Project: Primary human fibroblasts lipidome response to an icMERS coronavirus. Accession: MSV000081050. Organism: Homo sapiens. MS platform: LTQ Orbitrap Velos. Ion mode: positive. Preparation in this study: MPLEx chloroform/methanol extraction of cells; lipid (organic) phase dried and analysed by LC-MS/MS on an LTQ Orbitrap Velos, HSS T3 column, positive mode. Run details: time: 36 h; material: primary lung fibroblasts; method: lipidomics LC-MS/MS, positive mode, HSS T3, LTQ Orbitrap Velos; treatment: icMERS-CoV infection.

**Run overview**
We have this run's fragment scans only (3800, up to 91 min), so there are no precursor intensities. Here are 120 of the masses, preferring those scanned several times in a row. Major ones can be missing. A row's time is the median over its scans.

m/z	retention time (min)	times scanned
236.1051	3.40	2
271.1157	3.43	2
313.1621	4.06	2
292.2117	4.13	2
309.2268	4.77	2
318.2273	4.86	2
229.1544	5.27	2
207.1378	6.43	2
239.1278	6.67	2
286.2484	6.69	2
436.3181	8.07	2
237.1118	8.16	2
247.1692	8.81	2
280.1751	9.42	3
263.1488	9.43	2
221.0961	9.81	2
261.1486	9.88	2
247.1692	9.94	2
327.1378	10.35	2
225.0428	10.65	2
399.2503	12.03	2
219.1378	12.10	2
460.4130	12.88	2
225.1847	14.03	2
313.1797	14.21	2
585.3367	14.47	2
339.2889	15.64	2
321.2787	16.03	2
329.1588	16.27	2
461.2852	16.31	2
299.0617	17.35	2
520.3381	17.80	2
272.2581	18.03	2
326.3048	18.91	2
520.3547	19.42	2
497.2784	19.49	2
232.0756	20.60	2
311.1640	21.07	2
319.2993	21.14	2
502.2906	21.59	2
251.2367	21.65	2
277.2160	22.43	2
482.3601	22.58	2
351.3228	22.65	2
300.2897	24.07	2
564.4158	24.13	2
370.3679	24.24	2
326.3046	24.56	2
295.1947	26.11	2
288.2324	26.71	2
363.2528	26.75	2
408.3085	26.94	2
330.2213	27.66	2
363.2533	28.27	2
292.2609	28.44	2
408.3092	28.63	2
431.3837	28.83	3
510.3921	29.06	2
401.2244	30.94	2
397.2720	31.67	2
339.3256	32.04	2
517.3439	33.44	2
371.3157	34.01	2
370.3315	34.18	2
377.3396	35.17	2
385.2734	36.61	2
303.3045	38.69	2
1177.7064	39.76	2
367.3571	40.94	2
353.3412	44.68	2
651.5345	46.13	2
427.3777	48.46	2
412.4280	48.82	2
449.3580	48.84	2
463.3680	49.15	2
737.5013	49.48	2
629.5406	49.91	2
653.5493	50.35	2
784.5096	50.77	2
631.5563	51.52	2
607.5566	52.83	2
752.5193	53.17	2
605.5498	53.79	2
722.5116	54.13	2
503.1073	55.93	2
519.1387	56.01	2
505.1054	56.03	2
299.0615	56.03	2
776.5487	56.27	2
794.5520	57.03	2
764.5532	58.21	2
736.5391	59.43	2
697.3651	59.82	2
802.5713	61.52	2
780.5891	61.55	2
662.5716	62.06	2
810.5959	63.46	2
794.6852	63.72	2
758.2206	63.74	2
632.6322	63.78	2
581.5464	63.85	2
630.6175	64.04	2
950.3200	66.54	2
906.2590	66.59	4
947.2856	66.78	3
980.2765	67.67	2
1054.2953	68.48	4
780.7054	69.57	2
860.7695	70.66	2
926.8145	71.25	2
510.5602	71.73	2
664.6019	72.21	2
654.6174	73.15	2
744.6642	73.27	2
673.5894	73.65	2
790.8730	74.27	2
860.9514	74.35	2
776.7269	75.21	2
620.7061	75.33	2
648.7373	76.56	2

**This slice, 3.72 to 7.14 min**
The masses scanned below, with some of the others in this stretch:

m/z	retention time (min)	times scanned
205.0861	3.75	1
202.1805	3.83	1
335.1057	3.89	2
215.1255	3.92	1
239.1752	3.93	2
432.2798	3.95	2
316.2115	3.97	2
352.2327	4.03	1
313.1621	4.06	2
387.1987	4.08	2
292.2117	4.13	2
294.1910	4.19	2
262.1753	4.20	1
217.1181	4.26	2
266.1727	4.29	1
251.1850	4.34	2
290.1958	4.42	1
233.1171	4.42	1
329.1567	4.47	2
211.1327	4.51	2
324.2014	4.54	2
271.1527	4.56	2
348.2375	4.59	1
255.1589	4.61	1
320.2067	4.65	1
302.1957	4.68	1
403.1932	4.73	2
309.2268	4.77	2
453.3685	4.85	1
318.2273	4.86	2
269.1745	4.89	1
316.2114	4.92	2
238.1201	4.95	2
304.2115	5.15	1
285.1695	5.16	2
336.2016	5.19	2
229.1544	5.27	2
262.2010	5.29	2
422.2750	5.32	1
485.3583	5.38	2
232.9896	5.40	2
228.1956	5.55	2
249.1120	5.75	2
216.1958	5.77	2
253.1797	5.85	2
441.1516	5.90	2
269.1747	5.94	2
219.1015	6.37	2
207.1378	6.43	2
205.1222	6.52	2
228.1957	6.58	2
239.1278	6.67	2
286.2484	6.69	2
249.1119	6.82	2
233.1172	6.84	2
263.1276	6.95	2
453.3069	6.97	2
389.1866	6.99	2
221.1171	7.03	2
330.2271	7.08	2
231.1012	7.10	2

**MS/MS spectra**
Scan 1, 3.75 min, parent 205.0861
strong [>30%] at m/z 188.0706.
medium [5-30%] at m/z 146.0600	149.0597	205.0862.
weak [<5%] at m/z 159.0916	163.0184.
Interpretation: Probably not a sample metabolite as such: calcium adduct ion, CaC7H16N3Na+. Confidence 0.63.

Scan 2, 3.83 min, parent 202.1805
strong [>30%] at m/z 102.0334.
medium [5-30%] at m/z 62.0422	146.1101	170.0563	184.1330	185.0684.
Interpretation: Tentative composition C11H24NO2+. A better scan would help confirm this.

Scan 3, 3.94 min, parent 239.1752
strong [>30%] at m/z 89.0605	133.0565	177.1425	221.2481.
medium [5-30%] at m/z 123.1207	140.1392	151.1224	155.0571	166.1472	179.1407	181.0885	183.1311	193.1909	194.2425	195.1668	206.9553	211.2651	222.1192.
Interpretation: Tentative composition C13H23N2O2+. A better scan would help confirm this. Some main peaks are unassigned, so the spectrum may be mixed.

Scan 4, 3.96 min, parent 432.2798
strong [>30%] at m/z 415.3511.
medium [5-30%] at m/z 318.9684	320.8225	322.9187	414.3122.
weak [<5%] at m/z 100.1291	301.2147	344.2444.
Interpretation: Ion formula C18H42NO10+; adduct and structure open. A better scan would help confirm this. Some main peaks are unassigned, so the spectrum may be mixed.

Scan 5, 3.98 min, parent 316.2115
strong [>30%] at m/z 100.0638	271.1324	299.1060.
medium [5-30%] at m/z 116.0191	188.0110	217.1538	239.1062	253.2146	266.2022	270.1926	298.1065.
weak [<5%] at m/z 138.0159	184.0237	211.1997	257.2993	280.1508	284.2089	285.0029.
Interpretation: Tentative composition C16H30NO5+. A better scan would help confirm this. Some main peaks are unassigned, so the spectrum may be mixed.

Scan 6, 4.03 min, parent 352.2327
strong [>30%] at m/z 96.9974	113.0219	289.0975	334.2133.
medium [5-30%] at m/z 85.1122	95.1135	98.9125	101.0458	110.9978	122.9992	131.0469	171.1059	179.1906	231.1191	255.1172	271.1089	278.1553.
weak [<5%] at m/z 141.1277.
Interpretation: Ion formula C16H34NO7+; adduct and structure open. A better scan would help confirm this. Some main peaks are unassigned, so the spectrum may be mixed.

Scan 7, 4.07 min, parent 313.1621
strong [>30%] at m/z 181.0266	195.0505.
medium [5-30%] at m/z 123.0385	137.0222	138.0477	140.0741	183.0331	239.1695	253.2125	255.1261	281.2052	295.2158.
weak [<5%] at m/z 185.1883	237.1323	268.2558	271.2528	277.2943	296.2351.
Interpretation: Tentative composition C14H26NaO6+. A better scan would help confirm this. Some main peaks are unassigned, so the spectrum may be mixed.

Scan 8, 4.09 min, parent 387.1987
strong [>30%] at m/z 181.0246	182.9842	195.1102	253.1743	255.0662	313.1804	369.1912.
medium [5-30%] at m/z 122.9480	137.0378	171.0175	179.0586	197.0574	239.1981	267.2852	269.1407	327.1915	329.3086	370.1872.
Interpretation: Tentative composition C17H32NaO8+. A better scan would help confirm this. Some main peaks are unassigned, so the spectrum may be mixed.

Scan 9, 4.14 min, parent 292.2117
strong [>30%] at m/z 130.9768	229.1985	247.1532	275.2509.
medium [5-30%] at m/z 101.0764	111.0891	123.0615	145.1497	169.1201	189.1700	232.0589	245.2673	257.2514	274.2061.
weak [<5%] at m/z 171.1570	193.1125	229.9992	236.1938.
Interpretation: Tentative composition C14H30NO5+. Some main peaks are unassigned, so the spectrum may be mixed.

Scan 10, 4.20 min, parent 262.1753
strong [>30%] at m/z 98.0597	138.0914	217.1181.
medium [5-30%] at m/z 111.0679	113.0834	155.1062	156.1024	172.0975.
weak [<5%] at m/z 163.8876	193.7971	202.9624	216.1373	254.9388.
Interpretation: Formula candidates: C11H24N3O4+, score 0.11. Neutral losses: C2H7N to 217.1181. By mass alone: 155.1062 C9H15O2+, 98.0597 C5H8NO+.

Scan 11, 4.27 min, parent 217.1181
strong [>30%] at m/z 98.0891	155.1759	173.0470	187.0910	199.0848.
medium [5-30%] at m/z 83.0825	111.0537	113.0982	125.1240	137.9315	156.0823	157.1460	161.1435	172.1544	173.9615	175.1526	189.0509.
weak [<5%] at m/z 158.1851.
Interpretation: Likely formula C9H16N2O4 ([M+H]+, ion C9H17N2O4+). Some main peaks are unassigned, so the spectrum may be mixed.

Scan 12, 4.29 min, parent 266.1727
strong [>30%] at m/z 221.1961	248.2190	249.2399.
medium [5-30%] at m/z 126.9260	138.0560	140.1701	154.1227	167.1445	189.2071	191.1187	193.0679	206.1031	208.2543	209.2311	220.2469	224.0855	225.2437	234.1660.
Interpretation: Ion formula C13H25NNaO3+; adduct and structure open. This ion alone may not settle the call. Some main peaks are unassigned, so the spectrum may be mixed.

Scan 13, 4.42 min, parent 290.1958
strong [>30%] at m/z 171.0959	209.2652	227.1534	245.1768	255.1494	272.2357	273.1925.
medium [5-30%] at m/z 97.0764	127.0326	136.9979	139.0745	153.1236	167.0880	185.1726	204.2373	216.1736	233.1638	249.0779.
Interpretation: Tentative composition C14H28NO5+.

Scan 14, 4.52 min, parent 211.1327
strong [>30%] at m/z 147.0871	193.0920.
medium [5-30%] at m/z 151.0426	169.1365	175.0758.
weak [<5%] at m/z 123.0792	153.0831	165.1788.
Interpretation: Ion formula C12H19O3+; adduct and structure open. A better scan would help confirm this. Some main peaks are unassigned, so the spectrum may be mixed.

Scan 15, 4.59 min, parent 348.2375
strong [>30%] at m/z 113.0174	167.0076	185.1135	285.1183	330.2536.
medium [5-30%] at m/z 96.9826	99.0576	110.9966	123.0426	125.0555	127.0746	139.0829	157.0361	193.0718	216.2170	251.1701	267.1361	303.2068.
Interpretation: Tentative composition C17H34NO6+. A better scan would help confirm this. Some main peaks are unassigned, so the spectrum may be mixed.

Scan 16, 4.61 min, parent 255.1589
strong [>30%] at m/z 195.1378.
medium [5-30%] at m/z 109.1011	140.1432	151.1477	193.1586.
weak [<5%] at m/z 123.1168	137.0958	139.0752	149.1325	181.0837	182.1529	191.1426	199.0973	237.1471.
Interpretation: Likely formula C14H22O4 ([M+H]+, ion C14H23O4+). Confidence 0.87.
Assigned peaks:
195.1378 = C12H19O2+ loss of C2H4O2
193.1586 = C13H21O+ loss of CH2O3
151.1477 = C11H19+
137.0958 = C9H13O+
123.1168 = C9H15+
109.1011 = C8H13+

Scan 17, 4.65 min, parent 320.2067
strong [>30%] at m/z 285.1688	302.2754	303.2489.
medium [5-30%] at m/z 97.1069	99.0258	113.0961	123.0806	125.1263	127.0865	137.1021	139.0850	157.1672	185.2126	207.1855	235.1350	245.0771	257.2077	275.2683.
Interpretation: Tentative composition C15H30NO6+. A better scan would help confirm this. Some main peaks are unassigned, so the spectrum may be mixed.

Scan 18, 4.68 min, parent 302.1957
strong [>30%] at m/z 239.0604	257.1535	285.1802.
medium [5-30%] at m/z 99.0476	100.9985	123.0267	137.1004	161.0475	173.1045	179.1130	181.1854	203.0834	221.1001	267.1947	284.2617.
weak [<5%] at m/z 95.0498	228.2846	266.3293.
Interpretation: Tentative composition C15H28NO5+. A better scan would help confirm this. Some main peaks are unassigned, so the spectrum may be mixed.

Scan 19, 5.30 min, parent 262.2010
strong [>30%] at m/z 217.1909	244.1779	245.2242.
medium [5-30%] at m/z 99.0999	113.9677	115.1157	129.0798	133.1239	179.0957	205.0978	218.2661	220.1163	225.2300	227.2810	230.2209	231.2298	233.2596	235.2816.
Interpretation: Tentative composition C13H28NO4+. Some main peaks are unassigned, so the spectrum may be mixed.

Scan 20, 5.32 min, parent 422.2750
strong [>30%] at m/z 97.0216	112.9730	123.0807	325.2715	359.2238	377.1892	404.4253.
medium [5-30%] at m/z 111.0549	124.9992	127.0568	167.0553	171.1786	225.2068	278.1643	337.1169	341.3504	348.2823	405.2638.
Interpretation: By mass alone: 123.0807 C8H11O+, 111.0549 C5H7N2O+.

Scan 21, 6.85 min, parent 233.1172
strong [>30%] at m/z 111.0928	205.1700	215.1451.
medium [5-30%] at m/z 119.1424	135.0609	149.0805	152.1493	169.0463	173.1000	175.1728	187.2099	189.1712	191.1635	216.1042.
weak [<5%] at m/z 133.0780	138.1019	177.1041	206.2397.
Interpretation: Ion formula C14H17O3+; adduct and structure open. A better scan would help confirm this. Some main peaks are unassigned, so the spectrum may be mixed.

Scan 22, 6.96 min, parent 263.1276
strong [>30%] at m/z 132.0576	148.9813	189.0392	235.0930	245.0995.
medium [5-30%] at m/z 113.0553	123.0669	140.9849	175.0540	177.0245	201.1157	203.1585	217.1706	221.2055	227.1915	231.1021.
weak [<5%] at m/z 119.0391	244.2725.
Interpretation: Tentative composition C15H19O4+. Some main peaks are unassigned, so the spectrum may be mixed.

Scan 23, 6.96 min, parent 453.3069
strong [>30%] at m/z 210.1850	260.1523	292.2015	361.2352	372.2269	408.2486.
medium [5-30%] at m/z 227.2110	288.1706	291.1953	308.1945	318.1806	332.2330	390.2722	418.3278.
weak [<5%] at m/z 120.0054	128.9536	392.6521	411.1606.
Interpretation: Formula candidates: C23H41N4O5+, score 0.24. Neutral losses: C2H7N to 408.2486.

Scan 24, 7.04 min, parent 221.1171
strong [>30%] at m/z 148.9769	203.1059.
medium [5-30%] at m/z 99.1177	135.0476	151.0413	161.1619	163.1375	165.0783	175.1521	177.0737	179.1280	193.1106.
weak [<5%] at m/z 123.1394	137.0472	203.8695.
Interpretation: Tentative composition C13H17O3+. Some main peaks are unassigned, so the spectrum may be mixed.

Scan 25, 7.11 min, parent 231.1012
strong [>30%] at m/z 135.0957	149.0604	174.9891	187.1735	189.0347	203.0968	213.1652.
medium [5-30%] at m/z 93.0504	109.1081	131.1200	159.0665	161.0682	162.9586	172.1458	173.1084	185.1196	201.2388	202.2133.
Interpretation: Tentative composition C14H15O3+. A better scan would help confirm this. Some main peaks are unassigned, so the spectrum may be mixed.

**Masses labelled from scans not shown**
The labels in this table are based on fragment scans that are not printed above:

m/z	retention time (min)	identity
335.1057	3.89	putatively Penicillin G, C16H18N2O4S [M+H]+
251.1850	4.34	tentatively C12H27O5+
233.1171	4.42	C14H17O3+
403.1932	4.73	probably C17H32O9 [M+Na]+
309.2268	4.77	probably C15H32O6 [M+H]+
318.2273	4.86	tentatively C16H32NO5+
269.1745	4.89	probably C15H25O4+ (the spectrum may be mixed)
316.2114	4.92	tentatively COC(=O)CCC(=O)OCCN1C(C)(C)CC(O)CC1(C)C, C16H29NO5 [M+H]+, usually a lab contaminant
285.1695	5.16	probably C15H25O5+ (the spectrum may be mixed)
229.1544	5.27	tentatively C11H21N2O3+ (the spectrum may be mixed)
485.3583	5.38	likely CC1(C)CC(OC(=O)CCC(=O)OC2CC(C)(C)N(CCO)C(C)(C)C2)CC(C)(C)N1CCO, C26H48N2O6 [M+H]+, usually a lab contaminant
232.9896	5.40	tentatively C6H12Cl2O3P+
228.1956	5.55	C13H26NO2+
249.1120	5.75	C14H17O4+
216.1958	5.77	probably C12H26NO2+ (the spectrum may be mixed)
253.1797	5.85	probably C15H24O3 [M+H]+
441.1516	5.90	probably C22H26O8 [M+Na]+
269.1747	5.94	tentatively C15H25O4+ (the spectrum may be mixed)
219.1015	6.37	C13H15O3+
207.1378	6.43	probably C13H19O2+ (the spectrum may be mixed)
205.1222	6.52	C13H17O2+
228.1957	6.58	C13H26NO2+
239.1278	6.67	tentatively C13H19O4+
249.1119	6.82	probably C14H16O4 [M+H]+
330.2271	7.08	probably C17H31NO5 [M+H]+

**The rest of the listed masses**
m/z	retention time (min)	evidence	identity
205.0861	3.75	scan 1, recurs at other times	probably a calcium adduct ion (perhaps background, or a peak's tail)
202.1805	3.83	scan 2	tentatively C11H24NO2+
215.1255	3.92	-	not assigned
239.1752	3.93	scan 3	tentatively C13H23N2O2+ (the spectrum may be mixed)
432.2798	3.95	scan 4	probably C18H42NO10+ (the spectrum may be mixed)
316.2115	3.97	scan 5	tentatively C16H30NO5+ (the spectrum may be mixed)
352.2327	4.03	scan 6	probably C16H34NO7+ (the spectrum may be mixed)
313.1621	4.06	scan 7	tentatively C14H26NaO6+ (the spectrum may be mixed)
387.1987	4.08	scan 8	tentatively C17H32NaO8+ (the spectrum may be mixed)
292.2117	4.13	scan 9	tentatively C14H30NO5+ (the spectrum may be mixed)
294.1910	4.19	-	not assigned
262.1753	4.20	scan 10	not assigned
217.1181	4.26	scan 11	probably C9H16N2O4 [M+H]+ (the spectrum may be mixed)
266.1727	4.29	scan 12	probably C13H25NNaO3+ (the spectrum may be mixed)
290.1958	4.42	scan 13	tentatively C14H28NO5+
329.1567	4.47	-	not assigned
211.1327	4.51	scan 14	probably C12H19O3+ (the spectrum may be mixed)
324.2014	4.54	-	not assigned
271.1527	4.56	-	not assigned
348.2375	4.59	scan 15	tentatively C17H34NO6+ (the spectrum may be mixed)
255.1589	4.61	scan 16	probably C14H22O4 [M+H]+
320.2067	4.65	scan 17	tentatively C15H30NO6+ (the spectrum may be mixed)
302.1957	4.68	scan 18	tentatively C15H28NO5+ (the spectrum may be mixed)
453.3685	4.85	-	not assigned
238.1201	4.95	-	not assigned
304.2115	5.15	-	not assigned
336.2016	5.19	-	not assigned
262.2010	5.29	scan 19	tentatively C13H28NO4+ (the spectrum may be mixed)
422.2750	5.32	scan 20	not assigned
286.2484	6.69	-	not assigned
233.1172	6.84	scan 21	probably C14H17O3+ (the spectrum may be mixed)
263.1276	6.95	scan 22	tentatively C15H19O4+ (the spectrum may be mixed)
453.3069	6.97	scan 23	not assigned
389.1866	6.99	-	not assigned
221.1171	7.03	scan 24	tentatively C13H17O3+ (the spectrum may be mixed)
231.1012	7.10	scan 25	tentatively C14H15O3+ (the spectrum may be mixed)